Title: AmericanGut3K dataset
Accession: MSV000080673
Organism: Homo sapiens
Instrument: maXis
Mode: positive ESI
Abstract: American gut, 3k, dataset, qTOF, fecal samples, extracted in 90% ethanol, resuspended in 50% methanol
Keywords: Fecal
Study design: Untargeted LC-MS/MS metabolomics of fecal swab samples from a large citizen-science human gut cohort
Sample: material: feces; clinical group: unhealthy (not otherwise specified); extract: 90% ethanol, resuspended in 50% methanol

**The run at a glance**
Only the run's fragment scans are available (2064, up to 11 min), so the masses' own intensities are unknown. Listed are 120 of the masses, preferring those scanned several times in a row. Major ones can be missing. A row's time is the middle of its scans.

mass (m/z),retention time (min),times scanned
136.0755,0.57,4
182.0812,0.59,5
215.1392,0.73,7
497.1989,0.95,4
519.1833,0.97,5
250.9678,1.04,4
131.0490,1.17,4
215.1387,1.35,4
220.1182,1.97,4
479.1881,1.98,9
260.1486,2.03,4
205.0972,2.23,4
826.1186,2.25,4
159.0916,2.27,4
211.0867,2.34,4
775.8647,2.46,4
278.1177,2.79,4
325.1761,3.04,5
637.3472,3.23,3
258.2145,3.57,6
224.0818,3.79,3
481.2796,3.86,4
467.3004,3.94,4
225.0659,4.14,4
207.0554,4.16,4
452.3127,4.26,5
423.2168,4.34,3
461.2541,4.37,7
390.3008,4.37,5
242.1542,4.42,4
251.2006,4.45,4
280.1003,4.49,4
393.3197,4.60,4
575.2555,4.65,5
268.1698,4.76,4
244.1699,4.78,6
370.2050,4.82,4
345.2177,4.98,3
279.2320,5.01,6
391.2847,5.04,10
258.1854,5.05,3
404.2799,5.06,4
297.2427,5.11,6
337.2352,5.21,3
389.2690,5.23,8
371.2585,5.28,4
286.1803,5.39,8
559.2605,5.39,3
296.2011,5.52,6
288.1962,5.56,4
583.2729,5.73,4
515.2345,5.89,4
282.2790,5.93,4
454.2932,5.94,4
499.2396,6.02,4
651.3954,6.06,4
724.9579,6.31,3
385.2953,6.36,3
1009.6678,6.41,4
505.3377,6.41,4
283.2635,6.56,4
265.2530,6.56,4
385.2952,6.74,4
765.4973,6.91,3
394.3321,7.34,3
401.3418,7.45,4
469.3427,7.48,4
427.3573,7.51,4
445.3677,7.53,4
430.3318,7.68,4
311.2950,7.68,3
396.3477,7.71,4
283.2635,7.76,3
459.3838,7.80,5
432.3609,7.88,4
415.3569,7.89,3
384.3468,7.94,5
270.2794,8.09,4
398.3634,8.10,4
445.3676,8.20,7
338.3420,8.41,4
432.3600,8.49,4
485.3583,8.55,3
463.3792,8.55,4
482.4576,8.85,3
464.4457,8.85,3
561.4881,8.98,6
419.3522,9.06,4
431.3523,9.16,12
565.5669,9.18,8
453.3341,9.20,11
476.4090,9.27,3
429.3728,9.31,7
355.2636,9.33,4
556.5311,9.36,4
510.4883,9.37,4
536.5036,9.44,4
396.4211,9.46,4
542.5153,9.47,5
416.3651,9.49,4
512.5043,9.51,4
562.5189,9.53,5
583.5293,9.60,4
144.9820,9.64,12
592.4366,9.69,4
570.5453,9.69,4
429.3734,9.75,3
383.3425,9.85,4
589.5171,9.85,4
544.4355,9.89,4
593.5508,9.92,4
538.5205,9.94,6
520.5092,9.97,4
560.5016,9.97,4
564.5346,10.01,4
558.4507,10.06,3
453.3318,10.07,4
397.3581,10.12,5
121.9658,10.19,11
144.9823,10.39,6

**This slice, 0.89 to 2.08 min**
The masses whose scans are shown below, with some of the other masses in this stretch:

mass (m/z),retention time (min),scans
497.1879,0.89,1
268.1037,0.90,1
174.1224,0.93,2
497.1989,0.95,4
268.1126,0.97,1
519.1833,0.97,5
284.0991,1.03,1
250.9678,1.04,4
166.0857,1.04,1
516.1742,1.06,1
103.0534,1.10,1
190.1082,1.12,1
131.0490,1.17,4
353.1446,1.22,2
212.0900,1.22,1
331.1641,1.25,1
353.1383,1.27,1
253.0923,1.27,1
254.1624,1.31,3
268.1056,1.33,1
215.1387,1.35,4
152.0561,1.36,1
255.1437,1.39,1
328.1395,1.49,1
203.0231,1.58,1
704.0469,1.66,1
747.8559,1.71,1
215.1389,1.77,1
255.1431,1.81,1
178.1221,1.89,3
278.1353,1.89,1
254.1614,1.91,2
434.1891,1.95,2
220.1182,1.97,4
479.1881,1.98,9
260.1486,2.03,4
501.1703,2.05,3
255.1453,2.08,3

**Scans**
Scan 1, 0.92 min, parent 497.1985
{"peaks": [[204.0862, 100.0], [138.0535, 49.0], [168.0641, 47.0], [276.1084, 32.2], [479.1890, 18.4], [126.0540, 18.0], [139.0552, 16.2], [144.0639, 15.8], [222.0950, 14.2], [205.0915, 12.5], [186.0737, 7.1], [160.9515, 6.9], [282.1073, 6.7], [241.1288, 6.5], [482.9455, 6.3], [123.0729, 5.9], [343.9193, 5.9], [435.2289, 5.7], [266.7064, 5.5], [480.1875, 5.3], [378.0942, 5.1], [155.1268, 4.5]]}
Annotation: Ion C19H33N2O13+, likely [M+H]+ of C19H32N2O13; structure open.

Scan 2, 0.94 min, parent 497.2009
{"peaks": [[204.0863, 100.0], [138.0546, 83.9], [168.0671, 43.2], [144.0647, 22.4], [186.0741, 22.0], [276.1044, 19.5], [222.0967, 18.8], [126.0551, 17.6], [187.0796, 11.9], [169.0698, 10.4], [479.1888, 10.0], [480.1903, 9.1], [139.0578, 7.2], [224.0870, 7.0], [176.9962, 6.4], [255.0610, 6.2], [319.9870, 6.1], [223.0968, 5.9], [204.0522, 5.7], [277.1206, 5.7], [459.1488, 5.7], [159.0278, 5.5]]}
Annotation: Neutral losses: H2O to 479.1888. By mass alone: 138.0546 C7H8NO2+, 126.0551 C6H8NO2+.

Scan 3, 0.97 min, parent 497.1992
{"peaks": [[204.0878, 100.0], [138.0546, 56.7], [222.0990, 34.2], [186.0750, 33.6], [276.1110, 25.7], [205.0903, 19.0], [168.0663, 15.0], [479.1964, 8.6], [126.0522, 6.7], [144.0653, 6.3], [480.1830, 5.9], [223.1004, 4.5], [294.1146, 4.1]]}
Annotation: Best ion formula, uncertain: C19H33N2O13+. This scan alone may not settle the call.

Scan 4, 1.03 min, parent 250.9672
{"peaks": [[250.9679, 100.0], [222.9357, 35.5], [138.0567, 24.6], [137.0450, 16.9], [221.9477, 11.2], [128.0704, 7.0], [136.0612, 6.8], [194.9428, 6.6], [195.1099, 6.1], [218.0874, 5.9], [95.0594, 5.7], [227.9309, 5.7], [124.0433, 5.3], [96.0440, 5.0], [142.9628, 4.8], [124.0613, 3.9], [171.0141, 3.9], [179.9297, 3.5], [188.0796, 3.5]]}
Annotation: Neutral losses: C2H4 to 222.9357.

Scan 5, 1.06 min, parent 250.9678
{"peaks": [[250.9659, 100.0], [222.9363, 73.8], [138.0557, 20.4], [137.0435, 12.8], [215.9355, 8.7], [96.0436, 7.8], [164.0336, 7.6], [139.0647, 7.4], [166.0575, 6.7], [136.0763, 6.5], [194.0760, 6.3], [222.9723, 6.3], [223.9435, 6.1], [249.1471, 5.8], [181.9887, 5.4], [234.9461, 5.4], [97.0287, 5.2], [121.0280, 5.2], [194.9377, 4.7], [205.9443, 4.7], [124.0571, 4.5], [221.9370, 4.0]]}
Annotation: Neutral losses: C2H4 to 222.9363.

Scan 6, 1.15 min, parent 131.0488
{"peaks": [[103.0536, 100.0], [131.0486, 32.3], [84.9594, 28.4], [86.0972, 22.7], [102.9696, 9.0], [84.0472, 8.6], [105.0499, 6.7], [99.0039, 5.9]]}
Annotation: Neutral losses: CO to 103.0536. By mass alone: 103.0536 C8H7+.

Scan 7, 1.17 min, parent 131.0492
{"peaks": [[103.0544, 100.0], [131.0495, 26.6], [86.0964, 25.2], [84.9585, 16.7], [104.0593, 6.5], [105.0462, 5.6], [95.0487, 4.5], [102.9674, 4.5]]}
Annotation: Neutral losses: CO to 103.0544. By mass alone: 103.0544 C8H7+.

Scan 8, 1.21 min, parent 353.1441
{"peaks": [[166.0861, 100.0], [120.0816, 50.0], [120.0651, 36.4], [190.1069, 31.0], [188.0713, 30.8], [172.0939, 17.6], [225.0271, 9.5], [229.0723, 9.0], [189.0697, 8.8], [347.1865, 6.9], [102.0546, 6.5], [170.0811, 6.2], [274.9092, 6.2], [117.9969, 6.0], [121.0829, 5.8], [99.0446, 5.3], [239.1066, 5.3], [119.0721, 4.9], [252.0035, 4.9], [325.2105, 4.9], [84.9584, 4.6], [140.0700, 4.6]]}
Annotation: By mass alone: 170.0811 C8H12NO3+, 166.0861 C9H12NO2+, 120.0651 C4H10NO3+, 102.0546 C4H8NO2+.

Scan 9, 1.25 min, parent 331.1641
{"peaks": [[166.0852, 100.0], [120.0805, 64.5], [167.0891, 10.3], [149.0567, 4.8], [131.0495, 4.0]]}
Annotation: Best ion formula, uncertain: C18H23N2O4+. Another ion of the same compound would help confirm this.
Assigned peaks: 120.0805: C8H10N+; 131.0495: C9H7O+; 166.0852: C9H12NO2+

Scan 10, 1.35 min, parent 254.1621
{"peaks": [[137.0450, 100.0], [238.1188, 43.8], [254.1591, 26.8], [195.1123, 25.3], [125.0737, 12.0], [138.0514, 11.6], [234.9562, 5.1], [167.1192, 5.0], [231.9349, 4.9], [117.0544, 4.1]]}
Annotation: Ion C11H20N5O2+, likely [M+H]+ of C11H19N5O2; structure open. Likely class: Carboxylic acids and derivatives. This scan alone may not settle the call.
Ranked candidates for C11H19N5O2 [M+H]+: Verpacamide A, NC(N)=NCCCC1NC(=O)C2CCCN2C1=O 41%; something else 59%
Assigned peaks: 137.0450: C5H5N4O+; 195.1123: C10H15N2O2+ (loss of CH5N3); 254.1591: precursor

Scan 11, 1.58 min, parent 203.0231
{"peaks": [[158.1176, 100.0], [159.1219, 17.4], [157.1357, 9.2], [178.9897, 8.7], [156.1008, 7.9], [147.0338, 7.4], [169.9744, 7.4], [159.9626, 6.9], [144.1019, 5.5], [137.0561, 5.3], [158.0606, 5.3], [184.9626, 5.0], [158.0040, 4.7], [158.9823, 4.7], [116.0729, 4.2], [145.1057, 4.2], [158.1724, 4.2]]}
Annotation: No confident match or formula.

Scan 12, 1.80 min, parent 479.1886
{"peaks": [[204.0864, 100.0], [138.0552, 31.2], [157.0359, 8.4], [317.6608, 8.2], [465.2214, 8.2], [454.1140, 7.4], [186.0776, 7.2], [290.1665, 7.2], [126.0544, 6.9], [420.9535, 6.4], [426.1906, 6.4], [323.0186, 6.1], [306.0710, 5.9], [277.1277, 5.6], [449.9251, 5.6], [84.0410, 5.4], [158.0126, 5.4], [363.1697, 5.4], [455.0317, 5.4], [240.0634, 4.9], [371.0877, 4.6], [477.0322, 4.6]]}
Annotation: The ion is C19H31N2O12+. This scan alone may not settle the call.
Ranked candidates for C19H32N2O13 [M+H-H2O]+: (NAG)(NAM)-None, CC(=O)NC1C(OC2C(CO)OC(O)C(NC(C)=O)C2OC(C)C(=O)O)OC(CO)C(O)C1O 42%; beta-MurNAc-(1->4)-GlcpNAc, CC(=O)NC1C(O)OC(CO)C(OC2OC(CO)C(O)C(OC(C)C(=O)O)C2NC(C)=O)C1O 3%; something else 55%
Assigned peaks: 126.0544: C6H8NO2+; 138.0552: C7H8NO2+; 204.0864: C8H14NO5+; 277.1277: C12H21O7+

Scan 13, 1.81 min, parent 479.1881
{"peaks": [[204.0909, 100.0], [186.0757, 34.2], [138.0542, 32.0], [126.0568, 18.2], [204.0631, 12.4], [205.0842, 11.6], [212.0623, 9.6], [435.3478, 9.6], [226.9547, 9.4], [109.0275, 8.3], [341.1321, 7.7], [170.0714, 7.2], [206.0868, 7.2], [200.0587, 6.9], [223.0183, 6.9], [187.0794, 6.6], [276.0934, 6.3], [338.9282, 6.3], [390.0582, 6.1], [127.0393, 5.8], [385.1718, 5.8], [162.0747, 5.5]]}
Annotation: Best ion formula, uncertain: C19H31N2O12+.

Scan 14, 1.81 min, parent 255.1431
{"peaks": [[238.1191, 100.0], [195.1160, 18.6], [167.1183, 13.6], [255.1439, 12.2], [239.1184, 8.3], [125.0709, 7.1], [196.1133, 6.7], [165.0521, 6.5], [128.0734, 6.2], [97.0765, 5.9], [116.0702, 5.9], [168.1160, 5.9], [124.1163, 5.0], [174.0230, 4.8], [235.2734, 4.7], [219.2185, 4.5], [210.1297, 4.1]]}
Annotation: By mass alone: 116.0702 C5H10NO2+.

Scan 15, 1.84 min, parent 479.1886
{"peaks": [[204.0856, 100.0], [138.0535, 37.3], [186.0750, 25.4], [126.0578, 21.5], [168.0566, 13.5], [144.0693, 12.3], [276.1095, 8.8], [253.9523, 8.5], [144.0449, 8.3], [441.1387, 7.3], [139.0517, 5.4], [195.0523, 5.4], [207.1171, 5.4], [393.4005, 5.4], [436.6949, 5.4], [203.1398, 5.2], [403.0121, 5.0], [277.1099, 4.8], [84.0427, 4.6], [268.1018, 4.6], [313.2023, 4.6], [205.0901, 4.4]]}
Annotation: Best ion formula, uncertain: C19H31N2O12+.
Ranked candidates for C19H32N2O13 [M+H-H2O]+: (NAG)(NAM)-None, CC(=O)NC1C(OC2C(CO)OC(O)C(NC(C)=O)C2OC(C)C(=O)O)OC(CO)C(O)C1O 20%; something else 80%
Assigned peaks: 144.0449: C9H6NO+; 168.0566: C12H8O+•; 186.0750: C8H12NO4+; 203.1398: C9H19N2O3+; 204.0856: C8H14NO5+; 207.1171: C16H15+; 268.1018: C9H18NO8+

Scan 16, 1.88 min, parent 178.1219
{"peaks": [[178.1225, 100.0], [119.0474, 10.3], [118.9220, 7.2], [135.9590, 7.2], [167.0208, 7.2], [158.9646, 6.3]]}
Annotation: Best ion formula, uncertain: C11H16NO+. This scan alone may not settle the call.

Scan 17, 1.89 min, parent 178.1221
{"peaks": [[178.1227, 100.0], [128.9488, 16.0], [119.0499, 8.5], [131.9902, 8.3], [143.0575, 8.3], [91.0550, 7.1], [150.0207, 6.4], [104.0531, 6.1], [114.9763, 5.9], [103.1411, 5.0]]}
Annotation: The ion is C11H16NO+. This scan alone may not settle the call.

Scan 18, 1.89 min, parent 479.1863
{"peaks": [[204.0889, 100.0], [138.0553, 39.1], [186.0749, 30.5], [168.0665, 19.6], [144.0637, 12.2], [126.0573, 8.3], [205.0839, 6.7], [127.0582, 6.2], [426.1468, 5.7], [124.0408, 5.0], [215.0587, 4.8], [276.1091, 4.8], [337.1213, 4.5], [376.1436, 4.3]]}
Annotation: The ion is C19H31N2O12+. Likely class: Organooxygen compounds. This scan alone may not settle the call.
Ranked candidates for C19H32N2O13 [M+H-H2O]+: (NAG)(NAM)-None, CC(=O)NC1C(OC2C(CO)OC(O)C(NC(C)=O)C2OC(C)C(=O)O)OC(CO)C(O)C1O 47%; beta-MurNAc-(1->4)-GlcpNAc, CC(=O)NC1C(O)OC(CO)C(OC2OC(CO)C(O)C(OC(C)C(=O)O)C2NC(C)=O)C1O 3%; something else 50%
Assigned peaks: 138.0553: C7H8NO2+; 204.0889: C11H12N2O2+•; 376.1436: C12H26NO12+

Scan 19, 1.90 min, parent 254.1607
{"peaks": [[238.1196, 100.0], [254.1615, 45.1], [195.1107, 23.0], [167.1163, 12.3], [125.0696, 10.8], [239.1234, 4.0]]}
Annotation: The ion is C11H20N5O2+. This scan alone may not settle the call. Much of the strong signal is not assigned to this ion.

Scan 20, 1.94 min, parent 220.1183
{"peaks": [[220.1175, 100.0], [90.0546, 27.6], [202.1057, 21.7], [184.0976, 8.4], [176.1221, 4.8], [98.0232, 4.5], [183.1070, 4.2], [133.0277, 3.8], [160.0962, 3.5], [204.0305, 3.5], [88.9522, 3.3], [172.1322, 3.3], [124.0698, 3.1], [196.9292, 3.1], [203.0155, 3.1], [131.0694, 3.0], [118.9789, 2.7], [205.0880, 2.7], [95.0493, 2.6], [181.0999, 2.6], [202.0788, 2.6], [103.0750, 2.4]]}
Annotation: The ion is C9H18NO5+. This scan alone may not settle the call.

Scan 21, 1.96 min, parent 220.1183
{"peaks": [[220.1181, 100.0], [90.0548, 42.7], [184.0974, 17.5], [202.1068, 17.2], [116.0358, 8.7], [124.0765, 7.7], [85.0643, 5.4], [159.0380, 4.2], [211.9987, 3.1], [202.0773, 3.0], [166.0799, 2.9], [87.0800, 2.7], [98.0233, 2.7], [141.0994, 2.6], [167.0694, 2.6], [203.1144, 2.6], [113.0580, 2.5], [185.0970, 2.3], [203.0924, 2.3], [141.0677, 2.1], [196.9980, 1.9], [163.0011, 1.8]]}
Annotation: Likely pantothenic acid, CC(C)(CO)C(O)C(=O)NCCC(=O)O (C9H17NO5, [M+H]+).
Ranked candidates for C9H17NO5 [M+H]+: pantothenic acid, CC(C)(CO)C(O)C(=O)NCCC(=O)O 89%; something else 11%
Assigned peaks: 85.0643: C5H9O+; 87.0800: C5H11O+; 90.0548: C3H8NO2+; 98.0233: C4H4NO2+; 124.0765: C7H10NO+; 167.0694: C9H11O3+ (loss of 2 H2O + NH3); 184.0974: C9H14NO3+ (loss of 2 H2O); 202.1068: C9H16NO4+ (loss of H2O); 220.1181: precursor

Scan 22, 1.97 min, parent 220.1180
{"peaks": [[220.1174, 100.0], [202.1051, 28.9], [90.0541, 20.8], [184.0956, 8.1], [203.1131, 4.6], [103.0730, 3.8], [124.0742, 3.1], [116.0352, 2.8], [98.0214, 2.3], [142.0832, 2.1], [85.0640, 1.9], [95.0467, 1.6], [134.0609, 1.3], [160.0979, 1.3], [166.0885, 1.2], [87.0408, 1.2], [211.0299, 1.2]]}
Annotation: The ion is C9H18NO5+. This scan alone may not settle the call.

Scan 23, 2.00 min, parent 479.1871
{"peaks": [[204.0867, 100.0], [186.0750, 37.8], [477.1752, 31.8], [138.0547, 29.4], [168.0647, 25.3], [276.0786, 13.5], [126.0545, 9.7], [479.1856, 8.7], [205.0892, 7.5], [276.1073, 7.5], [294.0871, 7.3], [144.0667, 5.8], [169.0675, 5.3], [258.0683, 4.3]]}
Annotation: The ion is C19H31N2O12+. Likely class: Organooxygen compounds.
Ranked candidates for C19H32N2O13 [M+H-H2O]+: (NAG)(NAM)-None, CC(=O)NC1C(OC2C(CO)OC(O)C(NC(C)=O)C2OC(C)C(=O)O)OC(CO)C(O)C1O 42%; beta-MurNAc-(1->4)-GlcpNAc, CC(=O)NC1C(O)OC(CO)C(OC2OC(CO)C(O)C(OC(C)C(=O)O)C2NC(C)=O)C1O 4%; something else 54%
Assigned peaks: 126.0545: C6H8NO2+; 138.0547: C7H8NO2+; 168.0647: C8H10NO3+; 186.0750: C8H12NO4+; 204.0867: C8H14NO5+; 276.1073: C11H18NO7+; 479.1856: precursor

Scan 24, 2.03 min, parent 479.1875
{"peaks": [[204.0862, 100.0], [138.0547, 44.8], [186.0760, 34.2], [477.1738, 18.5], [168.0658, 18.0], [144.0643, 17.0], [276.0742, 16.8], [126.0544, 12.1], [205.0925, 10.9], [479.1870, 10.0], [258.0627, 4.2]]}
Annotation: Tentatively (NAG)(NAM)-None, CC(=O)NC1C(OC2C(CO)OC(O)C(NC(C)=O)C2OC(C)C(=O)O)OC(CO)C(O)C1O or a related isomer (C19H32N2O13, [M+H-H2O]+). Likely class: Organooxygen compounds.
Ranked candidates for C19H32N2O13 [M+H-H2O]+: (NAG)(NAM)-None, CC(=O)NC1C(OC2C(CO)OC(O)C(NC(C)=O)C2OC(C)C(=O)O)OC(CO)C(O)C1O 43%; beta-MurNAc-(1->4)-GlcpNAc, CC(=O)NC1C(O)OC(CO)C(OC2OC(CO)C(O)C(OC(C)C(=O)O)C2NC(C)=O)C1O 4%; something else 53%
Assigned peaks: 126.0544: C6H8NO2+; 138.0547: C7H8NO2+; 168.0658: C8H10NO3+; 186.0760: C8H12NO4+; 204.0862: C8H14NO5+; 479.1870: precursor

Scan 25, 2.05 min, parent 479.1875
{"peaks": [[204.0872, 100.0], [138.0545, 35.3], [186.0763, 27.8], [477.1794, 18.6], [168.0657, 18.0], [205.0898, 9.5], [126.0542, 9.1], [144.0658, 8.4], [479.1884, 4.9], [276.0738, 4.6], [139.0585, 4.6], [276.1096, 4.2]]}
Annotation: [M+H-H2O]+ of C19H32N2O13; probably (NAG)(NAM)-None, CC(=O)NC1C(OC2C(CO)OC(O)C(NC(C)=O)C2OC(C)C(=O)O)OC(CO)C(O)C1O or a near isomer. Likely class: Organooxygen compounds.
Ranked candidates: (NAG)(NAM)-None, CC(=O)NC1C(OC2C(CO)OC(O)C(NC(C)=O)C2OC(C)C(=O)O)OC(CO)C(O)C1O as [M+H-H2O]+ 23%; (NAG)(anNAM)-None, CC(=O)NC1C(OC2C3COC(O3)C(NC(C)=O)C2OC(C)C(=O)O)OC(CO)C(O)C1O as [M+H]+ 7%; beta-MurNAc-(1->4)-GlcpNAc, CC(=O)NC1C(O)OC(CO)C(OC2OC(CO)C(O)C(OC(C)C(=O)O)C2NC(C)=O)C1O as [M+H-H2O]+ 7%; CC(=O)NC1C(OC(=O)C(C)OC2C(O)C(CO)OC(O)C2NC(C)=O)OC(CO)C(O)C1O as [M+H-H2O]+ 3%; something else 60%
Assigned peaks: 126.0542: C6H8NO2+; 138.0545: C7H8NO2+; 144.0658: C6H10NO3+; 168.0657: C8H10NO3+; 186.0763: C8H12NO4+; 204.0872: C8H14NO5+; 479.1884: precursor

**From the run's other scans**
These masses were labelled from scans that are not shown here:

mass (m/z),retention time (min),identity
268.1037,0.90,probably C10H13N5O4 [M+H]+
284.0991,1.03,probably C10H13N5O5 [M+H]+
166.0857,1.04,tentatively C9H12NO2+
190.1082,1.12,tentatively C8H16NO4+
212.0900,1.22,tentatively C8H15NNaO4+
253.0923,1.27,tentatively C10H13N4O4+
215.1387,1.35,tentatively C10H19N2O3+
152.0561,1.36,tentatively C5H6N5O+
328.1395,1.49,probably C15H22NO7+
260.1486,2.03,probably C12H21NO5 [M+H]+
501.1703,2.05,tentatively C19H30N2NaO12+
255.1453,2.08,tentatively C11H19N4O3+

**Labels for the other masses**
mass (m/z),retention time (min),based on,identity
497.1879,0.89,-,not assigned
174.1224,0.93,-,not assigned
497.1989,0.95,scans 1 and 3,probably C19H32N2O13 [M+H]+
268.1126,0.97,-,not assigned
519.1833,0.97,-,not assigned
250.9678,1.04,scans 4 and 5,not assigned
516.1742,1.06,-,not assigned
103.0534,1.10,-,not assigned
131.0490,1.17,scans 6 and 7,not assigned
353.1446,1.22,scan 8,not assigned
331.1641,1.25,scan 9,tentatively C18H23N2O4+
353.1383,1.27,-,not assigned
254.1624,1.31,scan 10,probably C11H19N5O2 [M+H]+
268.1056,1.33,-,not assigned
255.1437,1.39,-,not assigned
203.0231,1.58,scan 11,not assigned
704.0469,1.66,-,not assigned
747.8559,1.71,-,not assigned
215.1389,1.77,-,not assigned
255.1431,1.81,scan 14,not assigned
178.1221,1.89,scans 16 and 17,tentatively C11H16NO+
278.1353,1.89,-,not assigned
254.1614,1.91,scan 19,probably C11H20N5O2+ (the spectrum may be mixed)
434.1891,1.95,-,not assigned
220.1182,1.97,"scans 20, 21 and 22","likely pantothenic acid, C9H17NO5 [M+H]+"
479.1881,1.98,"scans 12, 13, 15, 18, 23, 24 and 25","likely (NAG)(NAM)-None or an isomer, C19H32N2O13 [M+H-H2O]+"